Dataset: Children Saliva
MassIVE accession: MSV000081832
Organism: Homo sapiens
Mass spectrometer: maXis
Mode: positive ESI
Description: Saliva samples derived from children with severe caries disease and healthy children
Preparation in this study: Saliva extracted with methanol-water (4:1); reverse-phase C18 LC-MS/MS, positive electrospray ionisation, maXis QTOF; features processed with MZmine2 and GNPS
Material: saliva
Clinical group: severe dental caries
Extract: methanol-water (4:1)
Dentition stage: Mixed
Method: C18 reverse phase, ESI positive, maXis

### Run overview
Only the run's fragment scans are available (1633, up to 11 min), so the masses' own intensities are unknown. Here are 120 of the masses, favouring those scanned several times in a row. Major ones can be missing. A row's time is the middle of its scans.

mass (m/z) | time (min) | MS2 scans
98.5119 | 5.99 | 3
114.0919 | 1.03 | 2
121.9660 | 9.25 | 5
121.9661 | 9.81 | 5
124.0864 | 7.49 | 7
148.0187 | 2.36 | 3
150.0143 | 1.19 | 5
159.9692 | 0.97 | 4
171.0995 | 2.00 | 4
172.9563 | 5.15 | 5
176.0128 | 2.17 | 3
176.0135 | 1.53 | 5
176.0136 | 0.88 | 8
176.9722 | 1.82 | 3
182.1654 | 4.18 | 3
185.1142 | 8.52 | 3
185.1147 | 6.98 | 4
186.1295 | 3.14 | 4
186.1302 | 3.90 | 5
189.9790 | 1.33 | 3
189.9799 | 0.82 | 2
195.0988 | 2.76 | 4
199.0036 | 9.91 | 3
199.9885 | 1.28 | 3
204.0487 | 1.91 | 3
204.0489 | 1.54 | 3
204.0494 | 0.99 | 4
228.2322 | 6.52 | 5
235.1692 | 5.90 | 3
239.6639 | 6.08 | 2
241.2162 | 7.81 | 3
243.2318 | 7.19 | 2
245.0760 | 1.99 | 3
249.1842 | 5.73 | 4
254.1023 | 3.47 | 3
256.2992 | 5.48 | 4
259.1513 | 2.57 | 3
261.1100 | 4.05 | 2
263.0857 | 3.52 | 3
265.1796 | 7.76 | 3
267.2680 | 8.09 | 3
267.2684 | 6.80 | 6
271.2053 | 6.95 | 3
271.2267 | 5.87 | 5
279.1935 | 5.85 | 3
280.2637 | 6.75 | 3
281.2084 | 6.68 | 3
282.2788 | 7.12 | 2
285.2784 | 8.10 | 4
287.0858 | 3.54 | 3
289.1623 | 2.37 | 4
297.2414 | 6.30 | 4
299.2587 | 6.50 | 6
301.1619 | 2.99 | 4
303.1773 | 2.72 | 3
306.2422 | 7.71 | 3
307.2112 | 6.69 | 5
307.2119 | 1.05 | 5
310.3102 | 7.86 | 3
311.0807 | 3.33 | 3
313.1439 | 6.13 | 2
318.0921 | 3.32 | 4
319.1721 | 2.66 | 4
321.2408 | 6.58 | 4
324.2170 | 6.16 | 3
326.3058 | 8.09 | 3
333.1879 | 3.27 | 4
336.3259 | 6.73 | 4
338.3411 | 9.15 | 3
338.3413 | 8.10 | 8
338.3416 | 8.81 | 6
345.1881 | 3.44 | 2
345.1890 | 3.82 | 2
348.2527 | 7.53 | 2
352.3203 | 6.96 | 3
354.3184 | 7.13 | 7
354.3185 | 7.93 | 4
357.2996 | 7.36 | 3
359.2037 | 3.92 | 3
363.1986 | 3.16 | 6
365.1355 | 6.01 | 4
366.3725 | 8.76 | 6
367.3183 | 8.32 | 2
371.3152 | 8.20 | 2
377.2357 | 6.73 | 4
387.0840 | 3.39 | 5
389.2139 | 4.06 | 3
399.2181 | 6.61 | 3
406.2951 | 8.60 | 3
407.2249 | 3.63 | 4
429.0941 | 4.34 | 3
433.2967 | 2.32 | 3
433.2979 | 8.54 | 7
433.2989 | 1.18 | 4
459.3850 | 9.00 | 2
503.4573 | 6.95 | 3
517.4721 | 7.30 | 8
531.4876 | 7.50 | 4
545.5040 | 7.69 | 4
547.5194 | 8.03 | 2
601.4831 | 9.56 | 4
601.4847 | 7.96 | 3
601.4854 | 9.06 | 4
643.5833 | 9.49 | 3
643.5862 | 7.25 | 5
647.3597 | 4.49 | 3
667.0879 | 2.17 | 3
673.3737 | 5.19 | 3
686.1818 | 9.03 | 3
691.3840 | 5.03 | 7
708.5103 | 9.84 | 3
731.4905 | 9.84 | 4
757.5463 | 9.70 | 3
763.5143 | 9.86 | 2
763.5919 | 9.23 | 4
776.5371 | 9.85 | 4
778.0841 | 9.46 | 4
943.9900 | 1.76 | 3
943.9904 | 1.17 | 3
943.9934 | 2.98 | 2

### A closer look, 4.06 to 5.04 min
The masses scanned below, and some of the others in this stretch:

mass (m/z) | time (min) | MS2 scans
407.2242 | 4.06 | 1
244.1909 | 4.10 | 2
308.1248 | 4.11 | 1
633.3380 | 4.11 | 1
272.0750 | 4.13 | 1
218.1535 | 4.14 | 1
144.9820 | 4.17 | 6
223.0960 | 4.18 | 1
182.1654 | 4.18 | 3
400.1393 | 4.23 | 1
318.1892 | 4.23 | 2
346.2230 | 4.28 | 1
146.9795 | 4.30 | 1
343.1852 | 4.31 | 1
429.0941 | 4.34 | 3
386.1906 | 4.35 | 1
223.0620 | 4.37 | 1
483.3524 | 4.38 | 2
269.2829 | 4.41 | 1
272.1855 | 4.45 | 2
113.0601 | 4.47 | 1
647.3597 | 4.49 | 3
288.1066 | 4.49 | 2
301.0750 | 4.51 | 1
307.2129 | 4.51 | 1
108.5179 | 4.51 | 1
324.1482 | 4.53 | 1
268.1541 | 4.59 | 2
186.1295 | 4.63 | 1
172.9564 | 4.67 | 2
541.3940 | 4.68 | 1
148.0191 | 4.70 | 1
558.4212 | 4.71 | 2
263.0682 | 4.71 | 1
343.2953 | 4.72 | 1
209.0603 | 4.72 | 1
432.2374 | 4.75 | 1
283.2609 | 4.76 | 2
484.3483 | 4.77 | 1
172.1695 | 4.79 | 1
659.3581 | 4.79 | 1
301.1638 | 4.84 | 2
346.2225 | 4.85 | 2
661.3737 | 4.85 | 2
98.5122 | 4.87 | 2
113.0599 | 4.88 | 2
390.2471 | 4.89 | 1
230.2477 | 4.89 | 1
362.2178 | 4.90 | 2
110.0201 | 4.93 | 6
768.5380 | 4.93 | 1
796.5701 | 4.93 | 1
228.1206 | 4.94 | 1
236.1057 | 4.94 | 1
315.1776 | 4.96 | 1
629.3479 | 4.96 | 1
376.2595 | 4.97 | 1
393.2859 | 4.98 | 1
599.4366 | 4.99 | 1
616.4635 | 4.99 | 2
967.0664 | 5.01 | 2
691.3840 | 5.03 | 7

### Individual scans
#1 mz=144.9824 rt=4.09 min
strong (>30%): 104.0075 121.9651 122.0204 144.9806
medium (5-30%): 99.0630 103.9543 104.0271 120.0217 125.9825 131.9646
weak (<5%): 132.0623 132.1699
Probably not a sample metabolite as such: iron adduct ion, FeC3H7NO2+. Confidence 0.96.

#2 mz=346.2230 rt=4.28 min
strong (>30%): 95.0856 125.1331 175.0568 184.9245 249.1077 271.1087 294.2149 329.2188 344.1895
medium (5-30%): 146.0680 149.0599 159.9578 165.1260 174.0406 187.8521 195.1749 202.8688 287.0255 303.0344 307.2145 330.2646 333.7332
Low-mass fragments fit 125.1331 C9H17+, 95.0856 C7H11+.

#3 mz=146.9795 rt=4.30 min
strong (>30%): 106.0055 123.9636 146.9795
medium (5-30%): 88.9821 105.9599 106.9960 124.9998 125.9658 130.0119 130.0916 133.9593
Reads as inorganic or metal-containing ion. Confidence 0.80.

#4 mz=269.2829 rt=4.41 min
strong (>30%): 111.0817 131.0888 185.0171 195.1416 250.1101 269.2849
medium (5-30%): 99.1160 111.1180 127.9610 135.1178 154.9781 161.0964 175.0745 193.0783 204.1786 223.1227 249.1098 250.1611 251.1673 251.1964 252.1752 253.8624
Ion formula probably C18H37O+. This scan alone may not settle the call. Much of the strong signal is not assigned to this ion.

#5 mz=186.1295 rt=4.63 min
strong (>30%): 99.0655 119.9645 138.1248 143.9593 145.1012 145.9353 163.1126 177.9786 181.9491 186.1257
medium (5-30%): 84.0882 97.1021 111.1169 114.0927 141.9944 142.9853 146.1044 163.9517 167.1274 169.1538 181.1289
Losses from the precursor: CH4S to 138.1248. Low-mass fragments fit 145.1012 C11H13+, 111.1169 C8H15+.

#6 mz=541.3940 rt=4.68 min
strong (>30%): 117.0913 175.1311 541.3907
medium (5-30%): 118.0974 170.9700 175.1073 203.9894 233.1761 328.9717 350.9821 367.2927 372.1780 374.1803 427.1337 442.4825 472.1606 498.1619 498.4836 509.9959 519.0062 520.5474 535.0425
[M+H]+ of C27H56O10, probably PPG (9), CC(O)COC(C)COC(C)COC(C)COC(C)COC(C)COC(C)COC(C)COC(C)CO.

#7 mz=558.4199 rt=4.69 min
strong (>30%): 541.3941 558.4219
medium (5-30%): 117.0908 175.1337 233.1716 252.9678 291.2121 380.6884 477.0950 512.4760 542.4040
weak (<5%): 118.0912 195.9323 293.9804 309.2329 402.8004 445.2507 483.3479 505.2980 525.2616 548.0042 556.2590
Appears at about the same time as scan 6, and the two masses fit one molecule, C27H56O10, as [M+H]+ there and [M+NH4]+ here. Going by this scan only: Losses from the precursor: NH3 to 541.3941.

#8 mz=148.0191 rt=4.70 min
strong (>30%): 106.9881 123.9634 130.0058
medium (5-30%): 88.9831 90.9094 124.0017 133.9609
Reads as inorganic or metal-containing ion. Confidence 0.80.

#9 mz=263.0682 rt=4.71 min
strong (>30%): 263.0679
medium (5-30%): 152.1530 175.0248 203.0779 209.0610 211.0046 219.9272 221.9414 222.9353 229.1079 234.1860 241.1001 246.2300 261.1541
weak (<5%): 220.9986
Ion formula probably C12H11N2O5+. This scan alone may not settle the call.

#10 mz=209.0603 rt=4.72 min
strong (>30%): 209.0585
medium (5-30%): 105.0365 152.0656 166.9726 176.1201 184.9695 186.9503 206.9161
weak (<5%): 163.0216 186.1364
Ion formula probably C14H9O2+. May be an in-source fragment.

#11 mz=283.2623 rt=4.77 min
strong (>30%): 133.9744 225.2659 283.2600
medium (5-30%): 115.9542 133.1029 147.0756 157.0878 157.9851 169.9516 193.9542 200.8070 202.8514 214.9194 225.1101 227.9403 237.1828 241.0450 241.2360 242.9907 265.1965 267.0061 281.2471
Not annotated.

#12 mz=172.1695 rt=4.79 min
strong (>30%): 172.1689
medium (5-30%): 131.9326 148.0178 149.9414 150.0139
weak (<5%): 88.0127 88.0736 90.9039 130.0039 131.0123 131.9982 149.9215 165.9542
Ion formula probably C10H22NO+.

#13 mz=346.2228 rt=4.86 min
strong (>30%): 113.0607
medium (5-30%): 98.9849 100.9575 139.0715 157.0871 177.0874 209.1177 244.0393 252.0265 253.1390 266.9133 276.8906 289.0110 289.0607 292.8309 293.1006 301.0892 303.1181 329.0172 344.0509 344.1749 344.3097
Ion formula probably C17H32NO6+. Confidence 0.54.
Peak assignments: 113.0607 = C6H9O2+

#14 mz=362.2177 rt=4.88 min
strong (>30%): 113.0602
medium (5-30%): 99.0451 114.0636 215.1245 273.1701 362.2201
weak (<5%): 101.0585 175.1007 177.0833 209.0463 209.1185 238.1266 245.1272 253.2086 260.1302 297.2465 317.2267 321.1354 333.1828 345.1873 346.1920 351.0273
Ion formula probably C17H32NO7+. Confidence 0.54.
Peak assignments: 99.0451 = C5H7O2+; 113.0602 = C6H9O2+; 273.1701 = C14H25O5+ loss of C3H7NO2; 362.2201 = C17H32NO7+ precursor

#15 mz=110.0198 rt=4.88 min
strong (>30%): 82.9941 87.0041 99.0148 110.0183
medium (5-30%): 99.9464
Reads as inorganic or metal-containing ion. This scan alone may not settle the call. Confidence 0.76.

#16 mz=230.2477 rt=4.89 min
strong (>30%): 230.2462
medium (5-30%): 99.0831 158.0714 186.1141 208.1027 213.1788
Ion formula probably C14H32NO+.

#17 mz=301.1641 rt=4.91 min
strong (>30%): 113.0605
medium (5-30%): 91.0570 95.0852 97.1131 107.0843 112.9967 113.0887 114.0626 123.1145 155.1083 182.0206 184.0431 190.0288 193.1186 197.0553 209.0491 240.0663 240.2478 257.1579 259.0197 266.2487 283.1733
Low-mass fragments fit 113.0605 C6H9O2+, 95.0852 C7H11+.

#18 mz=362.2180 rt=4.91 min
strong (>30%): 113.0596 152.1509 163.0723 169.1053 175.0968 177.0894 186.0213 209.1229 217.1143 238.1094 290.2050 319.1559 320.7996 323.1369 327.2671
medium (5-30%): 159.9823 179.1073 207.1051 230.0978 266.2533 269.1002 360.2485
Ion formula probably C17H32NO7+. Much of the strong signal is not assigned to this ion.

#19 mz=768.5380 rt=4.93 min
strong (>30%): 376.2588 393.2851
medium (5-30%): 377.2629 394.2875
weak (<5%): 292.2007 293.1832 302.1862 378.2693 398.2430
Ion formula probably C42H70N7O6+. Another ion of the same compound would help confirm this. Confidence 0.62.
Peak assignments: 376.2588 = C21H34N3O3+; 393.2851 = C21H37N4O3+

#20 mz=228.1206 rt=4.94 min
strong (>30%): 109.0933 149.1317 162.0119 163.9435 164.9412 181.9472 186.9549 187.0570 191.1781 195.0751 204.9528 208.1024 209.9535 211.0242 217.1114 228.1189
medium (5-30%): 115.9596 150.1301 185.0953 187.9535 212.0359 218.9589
Ion formula probably C9H19NNaO4+. Another ion of the same compound would help confirm this. Much of the strong signal is not assigned to this ion.

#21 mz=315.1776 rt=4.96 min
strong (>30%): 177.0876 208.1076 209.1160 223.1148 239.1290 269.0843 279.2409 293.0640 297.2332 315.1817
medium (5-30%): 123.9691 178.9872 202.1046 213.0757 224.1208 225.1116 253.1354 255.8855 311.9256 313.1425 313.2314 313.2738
Ion formula probably C12H23N6O4+. This scan alone may not settle the call.

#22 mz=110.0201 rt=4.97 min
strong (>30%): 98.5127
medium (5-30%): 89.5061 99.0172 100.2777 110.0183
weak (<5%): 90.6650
Reads as inorganic or metal-containing ion. This scan alone may not settle the call. Confidence 0.78.

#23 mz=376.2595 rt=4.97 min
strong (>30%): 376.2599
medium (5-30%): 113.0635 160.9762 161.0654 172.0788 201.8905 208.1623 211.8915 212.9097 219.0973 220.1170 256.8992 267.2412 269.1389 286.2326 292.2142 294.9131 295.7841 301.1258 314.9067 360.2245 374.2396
Ion formula probably C21H34N3O3+. This scan alone may not settle the call.

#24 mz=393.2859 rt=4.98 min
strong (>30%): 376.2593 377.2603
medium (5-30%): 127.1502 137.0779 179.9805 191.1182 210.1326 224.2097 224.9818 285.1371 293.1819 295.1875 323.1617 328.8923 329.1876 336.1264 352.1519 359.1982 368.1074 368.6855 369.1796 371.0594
Tentatively CC(C)(C)C(=O)Nc1cc(NC(=O)C(C)(C)C)cc(NC(=O)C(C)(C)C)c1 (C21H33N3O3, [M+NH4]+). Confidence 0.61. Class: Benzene and substituted derivatives. This scan alone may not settle the call.
Possible structures for C21H33N3O3 [M+NH4]+ (probability): CC(C)(C)C(=O)Nc1cc(NC(=O)C(C)(C)C)cc(NC(=O)C(C)(C)C)c1, p=0.61; N-[3,5-bis(2-methylbutanoylamino)phenyl]-2-methylbutanamide, CCC(C)C(=O)Nc1cc(NC(=O)C(C)CC)cc(NC(=O)C(C)CC)c1, p=0.04; none of these, p=0.35
Peak assignments: 191.1182 = C11H15N2O+; 376.2593 = C21H34N3O3+ loss of NH3

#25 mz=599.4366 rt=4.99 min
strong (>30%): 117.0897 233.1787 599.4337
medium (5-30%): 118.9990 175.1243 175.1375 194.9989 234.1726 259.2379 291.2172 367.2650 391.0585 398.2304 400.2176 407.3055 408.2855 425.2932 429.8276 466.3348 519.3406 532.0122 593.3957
Ion formula probably C30H63O11+. This scan alone may not settle the call. Much of the strong signal is not assigned to this ion.

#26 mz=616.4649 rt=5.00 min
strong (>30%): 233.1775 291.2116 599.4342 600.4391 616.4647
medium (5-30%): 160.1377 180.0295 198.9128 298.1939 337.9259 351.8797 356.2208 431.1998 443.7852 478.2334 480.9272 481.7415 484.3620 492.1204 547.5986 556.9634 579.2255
Ion formula probably C30H66NO11+. Another ion of the same compound would help confirm this. Much of the strong signal is not assigned to this ion.

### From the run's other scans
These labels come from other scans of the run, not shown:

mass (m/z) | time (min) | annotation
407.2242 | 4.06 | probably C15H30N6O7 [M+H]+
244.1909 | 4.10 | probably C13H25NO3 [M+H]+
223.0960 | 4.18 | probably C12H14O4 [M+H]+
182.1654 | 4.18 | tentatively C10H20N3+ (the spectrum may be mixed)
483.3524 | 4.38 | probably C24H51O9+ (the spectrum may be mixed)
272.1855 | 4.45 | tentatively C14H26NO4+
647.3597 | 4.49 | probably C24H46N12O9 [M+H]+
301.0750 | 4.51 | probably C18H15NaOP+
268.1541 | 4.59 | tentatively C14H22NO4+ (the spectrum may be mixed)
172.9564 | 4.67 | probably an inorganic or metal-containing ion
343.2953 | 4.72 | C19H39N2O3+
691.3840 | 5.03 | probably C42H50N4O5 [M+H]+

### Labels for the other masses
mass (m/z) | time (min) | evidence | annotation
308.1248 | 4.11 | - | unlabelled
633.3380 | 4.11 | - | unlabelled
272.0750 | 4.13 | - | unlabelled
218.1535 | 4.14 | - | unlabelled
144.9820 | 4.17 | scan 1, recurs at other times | probably an iron adduct ion (perhaps background, or a peak's tail)
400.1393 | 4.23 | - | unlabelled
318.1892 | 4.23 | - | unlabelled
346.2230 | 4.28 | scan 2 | unlabelled
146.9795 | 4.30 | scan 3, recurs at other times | probably an inorganic or metal-containing ion (perhaps background, or a peak's tail)
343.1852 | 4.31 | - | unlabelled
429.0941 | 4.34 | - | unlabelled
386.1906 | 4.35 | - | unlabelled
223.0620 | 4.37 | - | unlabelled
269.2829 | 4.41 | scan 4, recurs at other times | tentatively C18H37O+ (the spectrum may be mixed) (perhaps background, or a peak's tail)
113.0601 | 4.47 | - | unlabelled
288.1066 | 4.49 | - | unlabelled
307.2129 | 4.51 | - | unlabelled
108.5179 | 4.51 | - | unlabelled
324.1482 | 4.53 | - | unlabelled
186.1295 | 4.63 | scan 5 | unlabelled
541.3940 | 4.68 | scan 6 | likely PPG (9), C27H56O10 [M+H]+, usually a lab contaminant
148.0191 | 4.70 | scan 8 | probably an inorganic or metal-containing ion
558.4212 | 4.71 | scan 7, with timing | probably [M+NH4]+ of the molecule that gives 541.3940 (likely PPG (9)), usually a lab contaminant
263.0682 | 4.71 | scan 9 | tentatively C12H11N2O5+
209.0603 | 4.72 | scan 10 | tentatively C14H9O2+
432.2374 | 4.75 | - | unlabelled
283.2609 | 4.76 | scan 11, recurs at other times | unlabelled (perhaps background, or a peak's tail)
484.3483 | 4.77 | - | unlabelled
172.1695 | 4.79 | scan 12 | tentatively C10H22NO+
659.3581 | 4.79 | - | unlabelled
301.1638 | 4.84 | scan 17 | unlabelled
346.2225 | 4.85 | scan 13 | tentatively C17H32NO6+
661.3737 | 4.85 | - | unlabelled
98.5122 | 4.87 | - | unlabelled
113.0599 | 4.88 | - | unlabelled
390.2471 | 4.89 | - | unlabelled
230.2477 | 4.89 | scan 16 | tentatively C14H32NO+
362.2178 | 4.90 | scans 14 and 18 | tentatively C17H32NO7+
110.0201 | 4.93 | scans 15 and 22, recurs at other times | probably an inorganic or metal-containing ion (perhaps background, or a peak's tail)
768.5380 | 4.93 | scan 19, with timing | probably [2M+NH4]+ of the molecule that gives 393.2859 (C21H33N3O3), usually a lab contaminant
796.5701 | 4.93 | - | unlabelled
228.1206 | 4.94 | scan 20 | tentatively C9H19NNaO4+ (the spectrum may be mixed)
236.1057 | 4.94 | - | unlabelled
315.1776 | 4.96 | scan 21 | tentatively C12H23N6O4+
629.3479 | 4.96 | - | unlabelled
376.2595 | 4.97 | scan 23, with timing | probably [M+H]+ of the molecule that gives 393.2859 (C21H33N3O3), usually a lab contaminant
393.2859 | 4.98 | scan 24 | tentatively CC(C)(C)C(=O)Nc1cc(NC(=O)C(C)(C)C)cc(NC(=O)C(C)(C)C)c1, C21H33N3O3 [M+NH4]+, usually a lab contaminant
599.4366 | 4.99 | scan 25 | tentatively C30H63O11+ (the spectrum may be mixed)
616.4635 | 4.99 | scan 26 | tentatively C30H66NO11+ (the spectrum may be mixed)
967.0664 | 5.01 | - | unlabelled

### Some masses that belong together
- At 4.68 min, 2 masses probably come from one molecule, likely PPG (9) (C27H56O10), usually a lab contaminant: 541.3940 [M+H]+ and 558.4212 [M+NH4]+.
- At 4.98 min, 3 masses probably come from one molecule, tentatively CC(C)(C)C(=O)Nc1cc(NC(=O)C(C)(C)C)cc(NC(=O)C(C)(C)C)c1 (C21H33N3O3), usually a lab contaminant: 393.2859 [M+NH4]+, 376.2595 [M+H]+ and 768.5380 [2M+NH4]+.